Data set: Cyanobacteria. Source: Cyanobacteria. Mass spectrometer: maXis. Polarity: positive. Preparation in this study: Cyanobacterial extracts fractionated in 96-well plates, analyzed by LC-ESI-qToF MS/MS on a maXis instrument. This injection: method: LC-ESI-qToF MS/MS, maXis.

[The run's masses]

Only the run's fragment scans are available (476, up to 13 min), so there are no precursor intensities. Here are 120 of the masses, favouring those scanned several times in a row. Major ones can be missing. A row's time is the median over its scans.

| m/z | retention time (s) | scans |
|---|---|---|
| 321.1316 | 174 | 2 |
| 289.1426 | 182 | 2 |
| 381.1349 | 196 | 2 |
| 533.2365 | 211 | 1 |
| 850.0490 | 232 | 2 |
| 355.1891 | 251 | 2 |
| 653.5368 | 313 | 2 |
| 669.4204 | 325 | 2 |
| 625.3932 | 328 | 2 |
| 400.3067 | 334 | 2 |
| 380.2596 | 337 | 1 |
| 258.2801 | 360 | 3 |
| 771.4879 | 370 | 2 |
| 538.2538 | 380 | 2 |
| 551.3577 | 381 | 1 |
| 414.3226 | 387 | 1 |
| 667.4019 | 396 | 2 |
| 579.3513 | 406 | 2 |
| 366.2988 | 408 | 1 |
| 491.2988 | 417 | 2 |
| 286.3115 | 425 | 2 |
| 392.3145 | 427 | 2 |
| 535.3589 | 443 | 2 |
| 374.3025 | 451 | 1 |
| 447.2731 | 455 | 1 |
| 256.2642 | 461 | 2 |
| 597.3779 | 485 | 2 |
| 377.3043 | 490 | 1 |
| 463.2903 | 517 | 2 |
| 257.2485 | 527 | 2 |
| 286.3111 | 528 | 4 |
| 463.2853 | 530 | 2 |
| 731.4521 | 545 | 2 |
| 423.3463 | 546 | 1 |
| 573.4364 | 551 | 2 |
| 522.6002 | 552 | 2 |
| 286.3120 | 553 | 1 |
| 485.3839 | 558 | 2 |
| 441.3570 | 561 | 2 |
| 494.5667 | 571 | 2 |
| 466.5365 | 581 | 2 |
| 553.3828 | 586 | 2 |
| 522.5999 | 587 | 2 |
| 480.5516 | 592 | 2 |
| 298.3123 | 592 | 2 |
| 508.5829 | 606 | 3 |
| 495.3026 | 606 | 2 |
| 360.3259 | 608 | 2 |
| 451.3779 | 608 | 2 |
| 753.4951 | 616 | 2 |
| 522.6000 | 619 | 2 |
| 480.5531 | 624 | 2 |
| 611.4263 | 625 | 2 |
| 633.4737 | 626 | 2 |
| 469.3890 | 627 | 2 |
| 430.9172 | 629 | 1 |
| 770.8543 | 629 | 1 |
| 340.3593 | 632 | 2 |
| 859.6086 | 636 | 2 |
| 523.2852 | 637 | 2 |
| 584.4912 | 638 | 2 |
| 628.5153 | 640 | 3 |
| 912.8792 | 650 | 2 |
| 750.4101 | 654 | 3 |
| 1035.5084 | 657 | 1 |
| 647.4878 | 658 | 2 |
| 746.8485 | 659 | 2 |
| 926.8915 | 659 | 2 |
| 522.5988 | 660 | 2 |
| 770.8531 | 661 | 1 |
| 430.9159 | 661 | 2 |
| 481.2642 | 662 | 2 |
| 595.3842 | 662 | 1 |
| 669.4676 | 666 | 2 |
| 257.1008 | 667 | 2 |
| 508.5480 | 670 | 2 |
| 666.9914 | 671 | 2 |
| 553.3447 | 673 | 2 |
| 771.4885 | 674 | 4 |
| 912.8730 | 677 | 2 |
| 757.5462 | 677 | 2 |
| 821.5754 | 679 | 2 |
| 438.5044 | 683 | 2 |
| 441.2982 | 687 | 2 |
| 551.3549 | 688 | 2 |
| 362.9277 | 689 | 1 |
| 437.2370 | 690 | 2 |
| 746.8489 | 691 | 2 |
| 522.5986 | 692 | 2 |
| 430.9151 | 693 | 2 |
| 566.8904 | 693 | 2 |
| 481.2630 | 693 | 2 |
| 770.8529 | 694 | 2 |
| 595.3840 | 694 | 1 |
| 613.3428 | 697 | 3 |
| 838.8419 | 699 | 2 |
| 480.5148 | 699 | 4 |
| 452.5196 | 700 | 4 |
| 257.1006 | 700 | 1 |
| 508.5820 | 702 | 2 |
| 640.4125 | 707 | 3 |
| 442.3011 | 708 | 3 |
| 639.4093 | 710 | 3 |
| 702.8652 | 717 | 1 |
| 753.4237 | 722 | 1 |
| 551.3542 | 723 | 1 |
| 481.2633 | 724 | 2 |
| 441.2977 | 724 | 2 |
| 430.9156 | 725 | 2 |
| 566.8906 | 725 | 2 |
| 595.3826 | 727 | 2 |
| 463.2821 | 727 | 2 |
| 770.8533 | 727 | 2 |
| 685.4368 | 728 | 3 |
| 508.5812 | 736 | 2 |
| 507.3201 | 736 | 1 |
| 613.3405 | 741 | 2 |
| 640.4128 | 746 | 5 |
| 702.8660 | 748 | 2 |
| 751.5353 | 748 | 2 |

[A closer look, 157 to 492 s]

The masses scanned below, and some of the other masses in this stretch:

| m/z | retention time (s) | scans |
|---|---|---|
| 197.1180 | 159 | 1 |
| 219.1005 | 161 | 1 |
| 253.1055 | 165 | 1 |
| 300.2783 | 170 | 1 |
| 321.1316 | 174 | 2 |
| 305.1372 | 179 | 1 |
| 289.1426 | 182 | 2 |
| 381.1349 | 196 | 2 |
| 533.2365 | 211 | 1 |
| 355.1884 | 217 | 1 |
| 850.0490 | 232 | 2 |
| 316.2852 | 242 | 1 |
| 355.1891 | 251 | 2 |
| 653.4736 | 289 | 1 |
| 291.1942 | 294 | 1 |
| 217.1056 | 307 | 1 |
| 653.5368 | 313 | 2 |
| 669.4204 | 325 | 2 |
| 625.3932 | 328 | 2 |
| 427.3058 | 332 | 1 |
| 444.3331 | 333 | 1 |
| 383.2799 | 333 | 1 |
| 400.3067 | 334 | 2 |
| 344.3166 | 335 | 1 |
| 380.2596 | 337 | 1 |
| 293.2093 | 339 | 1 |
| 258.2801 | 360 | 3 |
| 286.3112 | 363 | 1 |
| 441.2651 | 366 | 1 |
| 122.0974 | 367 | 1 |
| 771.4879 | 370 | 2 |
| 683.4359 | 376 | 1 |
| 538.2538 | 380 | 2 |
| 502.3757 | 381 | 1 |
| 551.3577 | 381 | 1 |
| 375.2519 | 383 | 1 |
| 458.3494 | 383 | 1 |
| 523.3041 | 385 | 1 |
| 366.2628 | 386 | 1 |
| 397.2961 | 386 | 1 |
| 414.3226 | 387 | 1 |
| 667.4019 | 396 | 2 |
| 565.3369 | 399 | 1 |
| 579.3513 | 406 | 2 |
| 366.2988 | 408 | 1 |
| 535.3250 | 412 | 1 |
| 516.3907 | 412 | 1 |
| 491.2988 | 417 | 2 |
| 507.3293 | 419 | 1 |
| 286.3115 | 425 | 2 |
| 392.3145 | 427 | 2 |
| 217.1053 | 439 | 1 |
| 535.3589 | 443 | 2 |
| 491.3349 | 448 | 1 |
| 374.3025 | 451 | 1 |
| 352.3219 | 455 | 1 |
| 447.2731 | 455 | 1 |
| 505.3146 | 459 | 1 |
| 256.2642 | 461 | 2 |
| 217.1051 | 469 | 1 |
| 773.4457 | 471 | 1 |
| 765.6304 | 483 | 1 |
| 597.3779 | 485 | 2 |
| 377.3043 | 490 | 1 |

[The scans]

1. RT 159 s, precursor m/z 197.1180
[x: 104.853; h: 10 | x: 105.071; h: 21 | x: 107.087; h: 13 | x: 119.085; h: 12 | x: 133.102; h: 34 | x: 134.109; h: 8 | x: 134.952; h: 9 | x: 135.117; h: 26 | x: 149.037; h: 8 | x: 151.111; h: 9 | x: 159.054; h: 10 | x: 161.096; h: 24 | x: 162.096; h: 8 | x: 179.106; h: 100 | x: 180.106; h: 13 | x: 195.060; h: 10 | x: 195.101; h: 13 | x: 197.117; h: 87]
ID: The ion is C11H17O3+. (p = 1.00).
Assigned peaks:
  105.071 C8H9+ (loss of C3H8O3)
  107.087 C8H11+ (loss of C3H6O3)
  119.085 C9H11+ (loss of C2H6O3)
  133.102 C10H13+ (loss of CH2O2 + H2O)
  135.117 C10H15+ (loss of CH2O3)
  151.111 C10H15O+ (loss of CH2O2)
  161.096 C11H13O+ (loss of 2 H2O)
  179.106 C11H15O2+ (loss of H2O)
  197.117 C11H17O3+ precursor
Ranked candidates for C11H16O3 [M+H]+:
  Loliolide, CC1(C)CC(O)CC2(C)OC(=O)C=C12, p=0.34
  CC1(C)CC(O)CC2(C)OC1=CC2=O, p=0.10
  not listed, p=0.56

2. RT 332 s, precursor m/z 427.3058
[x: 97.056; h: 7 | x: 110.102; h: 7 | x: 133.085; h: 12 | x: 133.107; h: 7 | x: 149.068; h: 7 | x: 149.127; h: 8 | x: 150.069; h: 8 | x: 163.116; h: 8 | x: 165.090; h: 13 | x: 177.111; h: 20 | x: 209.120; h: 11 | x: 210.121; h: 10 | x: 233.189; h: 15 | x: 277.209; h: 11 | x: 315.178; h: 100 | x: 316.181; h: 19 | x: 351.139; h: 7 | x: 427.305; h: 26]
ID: [M+H]+ of C24H42O6; best candidate, uncertain: CC(C)(C)CC(C)(C)c1ccc(OCCOCCOCCOCCOCCO)cc1. (p = 0.64). Likely class: Benzene and substituted derivatives. This scan alone may not settle the call.
Assigned peaks:
  165.090 C10H13O2+
  233.189 C16H25O+
  315.178 C16H27O6+
  427.305 C24H43O6+ precursor
Ranked candidates for C24H42O6 [M+H]+:
  CC(C)(C)CC(C)(C)c1ccc(OCCOCCOCCOCCOCCO)cc1, p=0.64
  not listed, p=0.36

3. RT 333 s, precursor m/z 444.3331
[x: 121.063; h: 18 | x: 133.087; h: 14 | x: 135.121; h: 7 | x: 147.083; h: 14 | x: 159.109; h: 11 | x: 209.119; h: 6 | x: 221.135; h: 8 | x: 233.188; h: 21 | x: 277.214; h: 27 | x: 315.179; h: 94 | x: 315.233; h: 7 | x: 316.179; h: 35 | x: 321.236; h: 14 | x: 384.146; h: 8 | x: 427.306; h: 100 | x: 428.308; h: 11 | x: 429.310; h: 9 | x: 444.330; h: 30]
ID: Elutes with scan 2, and the two masses fit one molecule, C24H42O6, as [M+H]+ there and [M+NH4]+ here. The ion is then C24H46NO6+.
Assigned peaks:
  121.063 C8H9O+
  221.135 C17H17+
  233.188 C16H25O+
  315.179 C16H27O6+
  315.233 C21H31O2+
  316.179 C15H26NO6+
  427.306 C24H43O6+ (loss of NH3)
  444.330 C24H46NO6+ precursor

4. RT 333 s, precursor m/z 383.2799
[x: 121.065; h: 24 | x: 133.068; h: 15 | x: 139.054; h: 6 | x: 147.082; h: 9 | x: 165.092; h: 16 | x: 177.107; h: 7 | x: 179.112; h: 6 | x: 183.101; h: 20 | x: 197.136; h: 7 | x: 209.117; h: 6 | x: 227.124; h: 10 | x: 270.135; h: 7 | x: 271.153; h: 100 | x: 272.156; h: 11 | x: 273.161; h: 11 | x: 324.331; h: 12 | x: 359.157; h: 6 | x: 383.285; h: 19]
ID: Tentative composition C22H39O5+. (p = 0.87).
Assigned peaks:
  121.065 C8H9O+
  139.054 C11H7+
  147.082 C10H11O+
  165.092 C10H13O2+
  183.101 C10H15O3+
  209.117 C12H17O3+
  271.153 C14H23O5+

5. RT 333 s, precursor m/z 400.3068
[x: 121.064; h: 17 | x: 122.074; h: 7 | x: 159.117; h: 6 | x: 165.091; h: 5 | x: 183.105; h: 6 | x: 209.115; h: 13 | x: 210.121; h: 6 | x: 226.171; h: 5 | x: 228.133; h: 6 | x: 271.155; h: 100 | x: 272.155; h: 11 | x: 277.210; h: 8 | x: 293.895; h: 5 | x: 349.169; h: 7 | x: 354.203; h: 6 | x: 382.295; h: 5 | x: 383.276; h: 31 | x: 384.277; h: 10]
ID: Ion C22H42NO5+, likely [M+NH4]+ of C22H38O5; structure open. (p = 0.92).
Assigned peaks:
  121.064 C8H9O+
  159.117 C12H15+
  165.091 C10H13O2+
  209.115 C12H17O3+
  271.155 C14H23O5+
  382.295 C22H40NO4+ (loss of H2O)
  383.276 C22H39O5+ (loss of NH3)
Ranked candidates for C22H38O5 [M+NH4]+:
  Triton X-45(n=4), CC(C)(C)CC(C)(C)c1ccc(OCCOCCOCCOCCO)cc1, p=0.52
  CCCCCC(C)(C)c1ccc(OCCOCCOCCOCCO)cc1, p=0.03
  not listed, p=0.45

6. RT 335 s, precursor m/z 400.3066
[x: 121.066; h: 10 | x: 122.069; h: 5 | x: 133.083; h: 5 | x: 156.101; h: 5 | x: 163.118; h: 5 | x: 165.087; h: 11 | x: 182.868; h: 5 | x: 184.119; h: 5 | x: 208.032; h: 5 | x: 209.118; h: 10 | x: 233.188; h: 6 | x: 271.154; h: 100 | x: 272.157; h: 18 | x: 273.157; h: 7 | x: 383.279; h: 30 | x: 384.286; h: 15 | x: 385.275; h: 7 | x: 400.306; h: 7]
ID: Tentative composition C22H42NO5+. (p = 0.87).
Assigned peaks:
  121.066 C8H9O+
  156.101 C8H14NO2+
  209.118 C12H17O3+
  271.154 C14H23O5+
  383.279 C22H39O5+ (loss of NH3)
  400.306 C22H42NO5+ precursor

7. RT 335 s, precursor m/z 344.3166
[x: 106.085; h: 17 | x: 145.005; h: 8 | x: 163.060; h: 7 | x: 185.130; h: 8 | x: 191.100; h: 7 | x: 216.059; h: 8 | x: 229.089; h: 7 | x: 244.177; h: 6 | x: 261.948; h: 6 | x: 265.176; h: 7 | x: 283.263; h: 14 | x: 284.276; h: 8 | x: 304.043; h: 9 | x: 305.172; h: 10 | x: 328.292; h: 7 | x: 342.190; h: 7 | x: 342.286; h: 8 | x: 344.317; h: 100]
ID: Tentative composition C20H42NO3+.

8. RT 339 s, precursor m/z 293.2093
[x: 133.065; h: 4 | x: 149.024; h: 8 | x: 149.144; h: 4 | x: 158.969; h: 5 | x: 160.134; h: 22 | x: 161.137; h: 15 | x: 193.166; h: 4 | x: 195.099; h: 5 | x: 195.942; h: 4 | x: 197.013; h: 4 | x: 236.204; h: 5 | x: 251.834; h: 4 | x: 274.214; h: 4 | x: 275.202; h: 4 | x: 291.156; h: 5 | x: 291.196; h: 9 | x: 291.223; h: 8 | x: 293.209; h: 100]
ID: Tentative composition C18H29O3+. This scan alone may not settle the call.

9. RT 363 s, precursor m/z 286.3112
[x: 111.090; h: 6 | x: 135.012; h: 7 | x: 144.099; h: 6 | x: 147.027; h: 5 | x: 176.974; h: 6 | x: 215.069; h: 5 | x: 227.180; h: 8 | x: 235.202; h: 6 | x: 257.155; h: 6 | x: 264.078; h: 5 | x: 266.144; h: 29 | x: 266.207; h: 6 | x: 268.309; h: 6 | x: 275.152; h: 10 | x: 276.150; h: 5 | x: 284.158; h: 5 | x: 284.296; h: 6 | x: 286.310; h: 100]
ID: The ion is C18H40NO+. This scan alone may not settle the call.

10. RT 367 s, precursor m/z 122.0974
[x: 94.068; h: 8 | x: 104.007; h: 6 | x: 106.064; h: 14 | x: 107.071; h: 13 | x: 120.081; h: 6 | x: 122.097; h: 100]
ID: Ion C8H12N+, likely [M+H]+ of C8H11N; structure open. (p = 0.98).
Assigned peaks:
  106.064 C7H8N+ (loss of CH4)
  122.097 C8H12N+ precursor

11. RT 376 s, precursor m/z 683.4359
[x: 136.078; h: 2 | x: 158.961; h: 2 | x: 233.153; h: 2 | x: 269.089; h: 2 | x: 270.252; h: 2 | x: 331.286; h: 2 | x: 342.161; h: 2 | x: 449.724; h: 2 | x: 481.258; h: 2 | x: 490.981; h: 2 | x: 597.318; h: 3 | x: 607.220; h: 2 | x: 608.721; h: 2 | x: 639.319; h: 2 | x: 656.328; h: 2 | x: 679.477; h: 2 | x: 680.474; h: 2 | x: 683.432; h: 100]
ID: Tentative composition C35H64NaO11+. Another ion of the same compound would help confirm this.

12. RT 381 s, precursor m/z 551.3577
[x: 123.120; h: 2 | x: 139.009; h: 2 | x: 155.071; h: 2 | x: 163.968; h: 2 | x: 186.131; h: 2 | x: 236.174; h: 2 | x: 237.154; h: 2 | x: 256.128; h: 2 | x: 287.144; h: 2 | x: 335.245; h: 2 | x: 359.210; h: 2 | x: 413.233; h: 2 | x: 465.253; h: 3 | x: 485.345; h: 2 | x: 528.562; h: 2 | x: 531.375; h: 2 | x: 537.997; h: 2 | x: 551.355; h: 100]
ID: Tentative composition C29H52NaO8+. Another ion of the same compound would help confirm this.

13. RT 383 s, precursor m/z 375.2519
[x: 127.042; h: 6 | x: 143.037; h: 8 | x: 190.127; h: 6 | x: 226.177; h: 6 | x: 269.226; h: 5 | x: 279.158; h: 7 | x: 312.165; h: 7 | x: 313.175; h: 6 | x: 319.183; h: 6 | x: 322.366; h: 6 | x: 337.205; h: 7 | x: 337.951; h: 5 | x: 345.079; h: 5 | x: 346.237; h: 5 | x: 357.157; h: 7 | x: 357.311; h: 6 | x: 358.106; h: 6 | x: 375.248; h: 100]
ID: Tentative composition C21H36NaO4+. Another ion of the same compound would help confirm this.

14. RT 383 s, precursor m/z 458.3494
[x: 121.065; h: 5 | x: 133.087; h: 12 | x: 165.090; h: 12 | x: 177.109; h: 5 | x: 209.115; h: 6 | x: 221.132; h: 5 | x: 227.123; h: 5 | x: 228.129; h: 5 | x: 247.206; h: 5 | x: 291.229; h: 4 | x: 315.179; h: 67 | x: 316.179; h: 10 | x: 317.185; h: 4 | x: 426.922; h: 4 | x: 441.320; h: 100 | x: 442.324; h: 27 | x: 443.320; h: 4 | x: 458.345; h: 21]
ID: [M+NH4]+ of C25H44O6; a weak lead is CCCCCCC(C)(C)c1ccc(OCCOCCOCCOCCOCCO)cc1 or something close to it. (p = 0.51). Likely class: Benzene and substituted derivatives.
Assigned peaks:
  121.065 C8H9O+
  165.090 C10H13O2+
  209.115 C12H17O3+
  221.132 C17H17+
  247.206 C17H27O+
  315.179 C16H27O6+
  441.320 C25H45O6+ (loss of NH3)
  458.345 C25H48NO6+ precursor
Ranked candidates for C25H44O6 [M+NH4]+:
  CCCCCCC(C)(C)c1ccc(OCCOCCOCCOCCOCCO)cc1, p=0.42
  CCCCCCCCCc1ccc(OCCOCCOCCOCCOCCO)cc1, p=0.06
  CCCCCC(C)(CC)c1ccc(OCCOCCOCCOCCOCCO)cc1, p=0.04
  not listed, p=0.48

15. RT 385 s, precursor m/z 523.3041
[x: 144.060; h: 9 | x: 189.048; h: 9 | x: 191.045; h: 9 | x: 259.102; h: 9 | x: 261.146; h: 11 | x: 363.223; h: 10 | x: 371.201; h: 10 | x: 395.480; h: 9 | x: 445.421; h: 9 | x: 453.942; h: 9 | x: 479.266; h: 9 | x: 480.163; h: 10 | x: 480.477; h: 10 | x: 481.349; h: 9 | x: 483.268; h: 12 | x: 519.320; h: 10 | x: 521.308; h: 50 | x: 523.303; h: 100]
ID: Tentative composition C27H48KO7+. Another ion of the same compound would help confirm this.

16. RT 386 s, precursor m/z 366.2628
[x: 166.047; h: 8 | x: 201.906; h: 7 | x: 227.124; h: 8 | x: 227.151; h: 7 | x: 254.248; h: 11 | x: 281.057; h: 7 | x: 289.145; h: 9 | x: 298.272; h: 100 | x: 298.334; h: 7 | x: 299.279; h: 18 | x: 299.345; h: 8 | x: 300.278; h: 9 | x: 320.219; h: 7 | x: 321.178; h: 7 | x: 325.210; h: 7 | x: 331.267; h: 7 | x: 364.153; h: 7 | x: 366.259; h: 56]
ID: Tentative composition C19H37NNaO4+. Another ion of the same compound would help confirm this. (p = 0.72).
Assigned peaks:
  166.047 C6H9NNaO3+
  227.124 C10H20NaO4+
  254.248 C16H32NO+
  298.272 C18H36NO2+ (loss of CHNaO2)
  320.219 C17H31NNaO3+ (loss of C2H6O)
  366.259 C19H37NNaO4+ precursor

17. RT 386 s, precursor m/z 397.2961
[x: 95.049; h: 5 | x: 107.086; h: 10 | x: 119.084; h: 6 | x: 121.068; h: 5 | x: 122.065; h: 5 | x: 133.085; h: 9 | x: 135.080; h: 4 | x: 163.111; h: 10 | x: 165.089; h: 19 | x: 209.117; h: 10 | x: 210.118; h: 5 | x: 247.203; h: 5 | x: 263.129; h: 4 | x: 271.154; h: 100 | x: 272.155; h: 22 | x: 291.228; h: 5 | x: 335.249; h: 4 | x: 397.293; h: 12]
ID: The ion is C23H41O5+. Another ion of the same compound would help confirm this. (p = 0.96).
Assigned peaks:
  95.049 C6H7O+
  107.086 C8H11+
  119.084 C9H11+
  135.080 C9H11O+
  163.111 C11H15O+
  165.089 C10H13O2+
  209.117 C12H17O3+
  247.203 C17H27O+
  271.154 C14H23O5+
  397.293 C23H41O5+ precursor

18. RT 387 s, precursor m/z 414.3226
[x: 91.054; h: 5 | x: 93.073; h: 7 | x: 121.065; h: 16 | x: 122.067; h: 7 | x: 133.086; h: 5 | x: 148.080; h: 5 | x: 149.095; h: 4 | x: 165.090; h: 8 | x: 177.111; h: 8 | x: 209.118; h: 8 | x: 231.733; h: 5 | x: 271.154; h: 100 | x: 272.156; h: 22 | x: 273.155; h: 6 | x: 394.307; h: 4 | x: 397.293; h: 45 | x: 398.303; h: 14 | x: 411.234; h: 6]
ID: Ion C23H44NO5+, likely [M+NH4]+ of C23H40O5; structure open. (p = 0.91).
Assigned peaks:
  91.054 C7H7+
  121.065 C8H9O+
  149.095 C10H13O+
  165.090 C10H13O2+
  209.118 C12H17O3+
  271.154 C14H23O5+
  397.293 C23H41O5+ (loss of NH3)
Ranked candidates for C23H40O5 [M+NH4]+:
  CCCCCCC(C)(C)c1ccc(OCCOCCOCCOCCO)cc1, p=0.41
  not listed, p=0.59

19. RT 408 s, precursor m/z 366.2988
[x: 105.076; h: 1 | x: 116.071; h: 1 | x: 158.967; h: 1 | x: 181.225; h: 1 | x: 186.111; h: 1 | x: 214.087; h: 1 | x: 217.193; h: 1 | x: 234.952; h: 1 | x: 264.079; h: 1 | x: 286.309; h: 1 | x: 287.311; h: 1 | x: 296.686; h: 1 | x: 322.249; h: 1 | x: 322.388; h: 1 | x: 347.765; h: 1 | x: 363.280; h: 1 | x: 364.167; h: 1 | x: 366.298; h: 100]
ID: Tentative composition C20H41NNaO3+. Another ion of the same compound would help confirm this.

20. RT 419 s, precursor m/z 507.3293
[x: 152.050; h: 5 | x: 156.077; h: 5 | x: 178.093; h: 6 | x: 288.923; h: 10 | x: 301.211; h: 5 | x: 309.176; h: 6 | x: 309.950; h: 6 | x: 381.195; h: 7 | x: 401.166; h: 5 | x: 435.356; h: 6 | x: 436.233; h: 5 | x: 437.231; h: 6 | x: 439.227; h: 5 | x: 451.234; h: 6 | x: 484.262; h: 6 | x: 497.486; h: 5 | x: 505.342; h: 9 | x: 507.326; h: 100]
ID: Tentative composition C27H48NaO7+. Another ion of the same compound would help confirm this.

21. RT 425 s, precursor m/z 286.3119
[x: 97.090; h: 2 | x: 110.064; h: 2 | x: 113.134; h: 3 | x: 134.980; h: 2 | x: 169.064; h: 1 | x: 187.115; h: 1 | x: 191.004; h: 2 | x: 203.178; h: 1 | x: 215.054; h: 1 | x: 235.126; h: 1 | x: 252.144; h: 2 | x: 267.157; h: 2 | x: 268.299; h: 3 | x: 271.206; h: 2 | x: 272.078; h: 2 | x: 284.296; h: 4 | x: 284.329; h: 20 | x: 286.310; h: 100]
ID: The ion is C18H40NO+. This scan alone may not settle the call.

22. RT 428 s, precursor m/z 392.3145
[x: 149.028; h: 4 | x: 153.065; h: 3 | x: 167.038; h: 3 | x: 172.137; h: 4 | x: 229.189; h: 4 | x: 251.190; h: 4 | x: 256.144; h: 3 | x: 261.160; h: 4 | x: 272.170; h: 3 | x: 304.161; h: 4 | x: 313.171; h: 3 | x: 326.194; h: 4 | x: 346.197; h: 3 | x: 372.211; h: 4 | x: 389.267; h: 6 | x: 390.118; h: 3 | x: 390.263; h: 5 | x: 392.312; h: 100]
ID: Tentative composition C22H43NNaO3+. Another ion of the same compound would help confirm this.

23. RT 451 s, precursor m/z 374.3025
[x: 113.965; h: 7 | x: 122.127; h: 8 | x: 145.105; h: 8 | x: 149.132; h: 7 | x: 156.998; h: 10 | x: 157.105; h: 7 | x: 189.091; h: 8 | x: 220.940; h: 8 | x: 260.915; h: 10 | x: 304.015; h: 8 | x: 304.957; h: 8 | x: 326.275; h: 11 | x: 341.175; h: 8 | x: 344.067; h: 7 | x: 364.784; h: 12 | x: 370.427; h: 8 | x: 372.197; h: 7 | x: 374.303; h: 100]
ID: Tentative composition C24H40NO2+. This scan alone may not settle the call.

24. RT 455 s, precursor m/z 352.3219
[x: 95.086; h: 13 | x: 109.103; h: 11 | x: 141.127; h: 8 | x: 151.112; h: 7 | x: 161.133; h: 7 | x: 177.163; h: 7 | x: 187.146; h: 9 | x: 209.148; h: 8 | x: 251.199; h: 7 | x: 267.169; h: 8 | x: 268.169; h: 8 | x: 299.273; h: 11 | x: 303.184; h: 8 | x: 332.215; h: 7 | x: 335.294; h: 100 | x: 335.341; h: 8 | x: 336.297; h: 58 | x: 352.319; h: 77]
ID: The ion is C22H42NO2+. (p = 0.93).
Assigned peaks:
  95.086 C7H11+
  109.103 C8H13+
  141.127 C9H17O+
  151.112 C10H15O+
  161.133 C12H17+
  177.163 C13H21+
  187.146 C14H19+
  251.199 C16H27O2+
  299.273 C22H35+ (loss of 2 H2O + NH3)
  335.294 C22H39O2+ (loss of NH3)
  352.319 C22H42NO2+ precursor

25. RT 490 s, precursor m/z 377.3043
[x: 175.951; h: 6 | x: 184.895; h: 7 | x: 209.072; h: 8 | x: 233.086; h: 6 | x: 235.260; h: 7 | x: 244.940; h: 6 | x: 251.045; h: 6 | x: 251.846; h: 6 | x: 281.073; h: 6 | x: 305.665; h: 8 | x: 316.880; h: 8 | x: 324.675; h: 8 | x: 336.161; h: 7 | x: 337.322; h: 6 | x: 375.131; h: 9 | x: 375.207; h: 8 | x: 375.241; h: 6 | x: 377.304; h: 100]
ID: Tentative composition C22H42NaO3+. Another ion of the same compound would help confirm this.

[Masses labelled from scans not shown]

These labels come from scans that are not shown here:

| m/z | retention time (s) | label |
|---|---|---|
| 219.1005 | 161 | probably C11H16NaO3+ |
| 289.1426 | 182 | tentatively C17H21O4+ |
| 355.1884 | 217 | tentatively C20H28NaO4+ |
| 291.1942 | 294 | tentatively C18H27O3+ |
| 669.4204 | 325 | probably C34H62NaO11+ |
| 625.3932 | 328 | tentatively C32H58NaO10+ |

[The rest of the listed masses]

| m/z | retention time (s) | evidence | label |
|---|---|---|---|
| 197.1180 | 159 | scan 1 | C11H17O3+ |
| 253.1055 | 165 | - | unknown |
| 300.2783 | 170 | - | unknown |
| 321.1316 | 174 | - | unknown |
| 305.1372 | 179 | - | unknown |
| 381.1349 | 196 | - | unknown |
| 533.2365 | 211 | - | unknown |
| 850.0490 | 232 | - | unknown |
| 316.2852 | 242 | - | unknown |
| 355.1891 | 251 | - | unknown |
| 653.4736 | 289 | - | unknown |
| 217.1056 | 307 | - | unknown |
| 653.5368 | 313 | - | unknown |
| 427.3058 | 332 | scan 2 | tentatively CC(C)(C)CC(C)(C)c1ccc(OCCOCCOCCOCCOCCO)cc1, C24H42O6 [M+H]+, usually a lab contaminant |
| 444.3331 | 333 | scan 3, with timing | probably [M+NH4]+ of the molecule that gives 427.3058 (tentatively CC(C)(C)CC(C)(C)c1ccc(OCCOCCOCCOCCOCCO)cc1), usually a lab contaminant |
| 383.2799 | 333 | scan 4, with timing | probably [M+H]+ of the molecule that gives 400.3067 (C22H38O5) |
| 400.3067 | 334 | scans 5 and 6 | probably C22H38O5 [M+NH4]+ |
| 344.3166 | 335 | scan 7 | tentatively C20H42NO3+ |
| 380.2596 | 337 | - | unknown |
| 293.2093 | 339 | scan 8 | tentatively C18H29O3+ |
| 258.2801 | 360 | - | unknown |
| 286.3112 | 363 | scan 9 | probably C18H40NO+ |
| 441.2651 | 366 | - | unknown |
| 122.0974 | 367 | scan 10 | probably C8H11N [M+H]+ |
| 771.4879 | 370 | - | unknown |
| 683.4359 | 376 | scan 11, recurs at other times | tentatively C35H64NaO11+ (perhaps background, or a peak's tail) |
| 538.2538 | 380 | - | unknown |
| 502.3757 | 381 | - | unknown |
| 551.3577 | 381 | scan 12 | tentatively C29H52NaO8+ |
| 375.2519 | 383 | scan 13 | tentatively C21H36NaO4+ |
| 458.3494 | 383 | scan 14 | tentatively CCCCCCC(C)(C)c1ccc(OCCOCCOCCOCCOCCO)cc1 or an isomer, C25H44O6 [M+NH4]+, usually a lab contaminant |
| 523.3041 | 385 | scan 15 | tentatively C27H48KO7+ |
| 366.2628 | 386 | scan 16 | tentatively C19H37NNaO4+ |
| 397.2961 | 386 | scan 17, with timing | probably [M+H]+ of the molecule that gives 414.3226 (C23H40O5) |
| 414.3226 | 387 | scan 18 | probably C23H40O5 [M+NH4]+ |
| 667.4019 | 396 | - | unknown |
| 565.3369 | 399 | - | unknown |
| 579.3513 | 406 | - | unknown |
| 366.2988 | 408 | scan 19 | tentatively C20H41NNaO3+ |
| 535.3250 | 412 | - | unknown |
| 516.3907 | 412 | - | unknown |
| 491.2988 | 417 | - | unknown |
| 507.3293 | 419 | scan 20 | tentatively C27H48NaO7+ |
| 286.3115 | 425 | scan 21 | probably C18H40NO+ |
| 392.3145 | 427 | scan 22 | tentatively C22H43NNaO3+ |
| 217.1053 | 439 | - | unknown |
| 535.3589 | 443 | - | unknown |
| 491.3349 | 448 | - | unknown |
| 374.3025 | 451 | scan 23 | tentatively C24H40NO2+ |
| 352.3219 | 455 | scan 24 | C22H42NO2+ |
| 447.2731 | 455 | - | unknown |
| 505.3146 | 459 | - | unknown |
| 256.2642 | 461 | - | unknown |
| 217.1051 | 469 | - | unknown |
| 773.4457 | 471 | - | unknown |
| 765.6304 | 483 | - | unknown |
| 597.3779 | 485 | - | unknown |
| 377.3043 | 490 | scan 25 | tentatively C22H42NaO3+ |

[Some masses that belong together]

- At 332 s, 2 masses probably come from one molecule, tentatively CC(C)(C)CC(C)(C)c1ccc(OCCOCCOCCOCCOCCO)cc1 (C24H42O6), usually a lab contaminant: 427.3058 [M+H]+ and 444.3331 [M+NH4]+.
- At 334 s, 2 masses probably come from one molecule, C22H38O5: 400.3067 [M+NH4]+ and 383.2799 [M+H]+.
- At 387 s, 2 masses probably come from one molecule, C23H40O5: 414.3226 [M+NH4]+ and 397.2961 [M+H]+.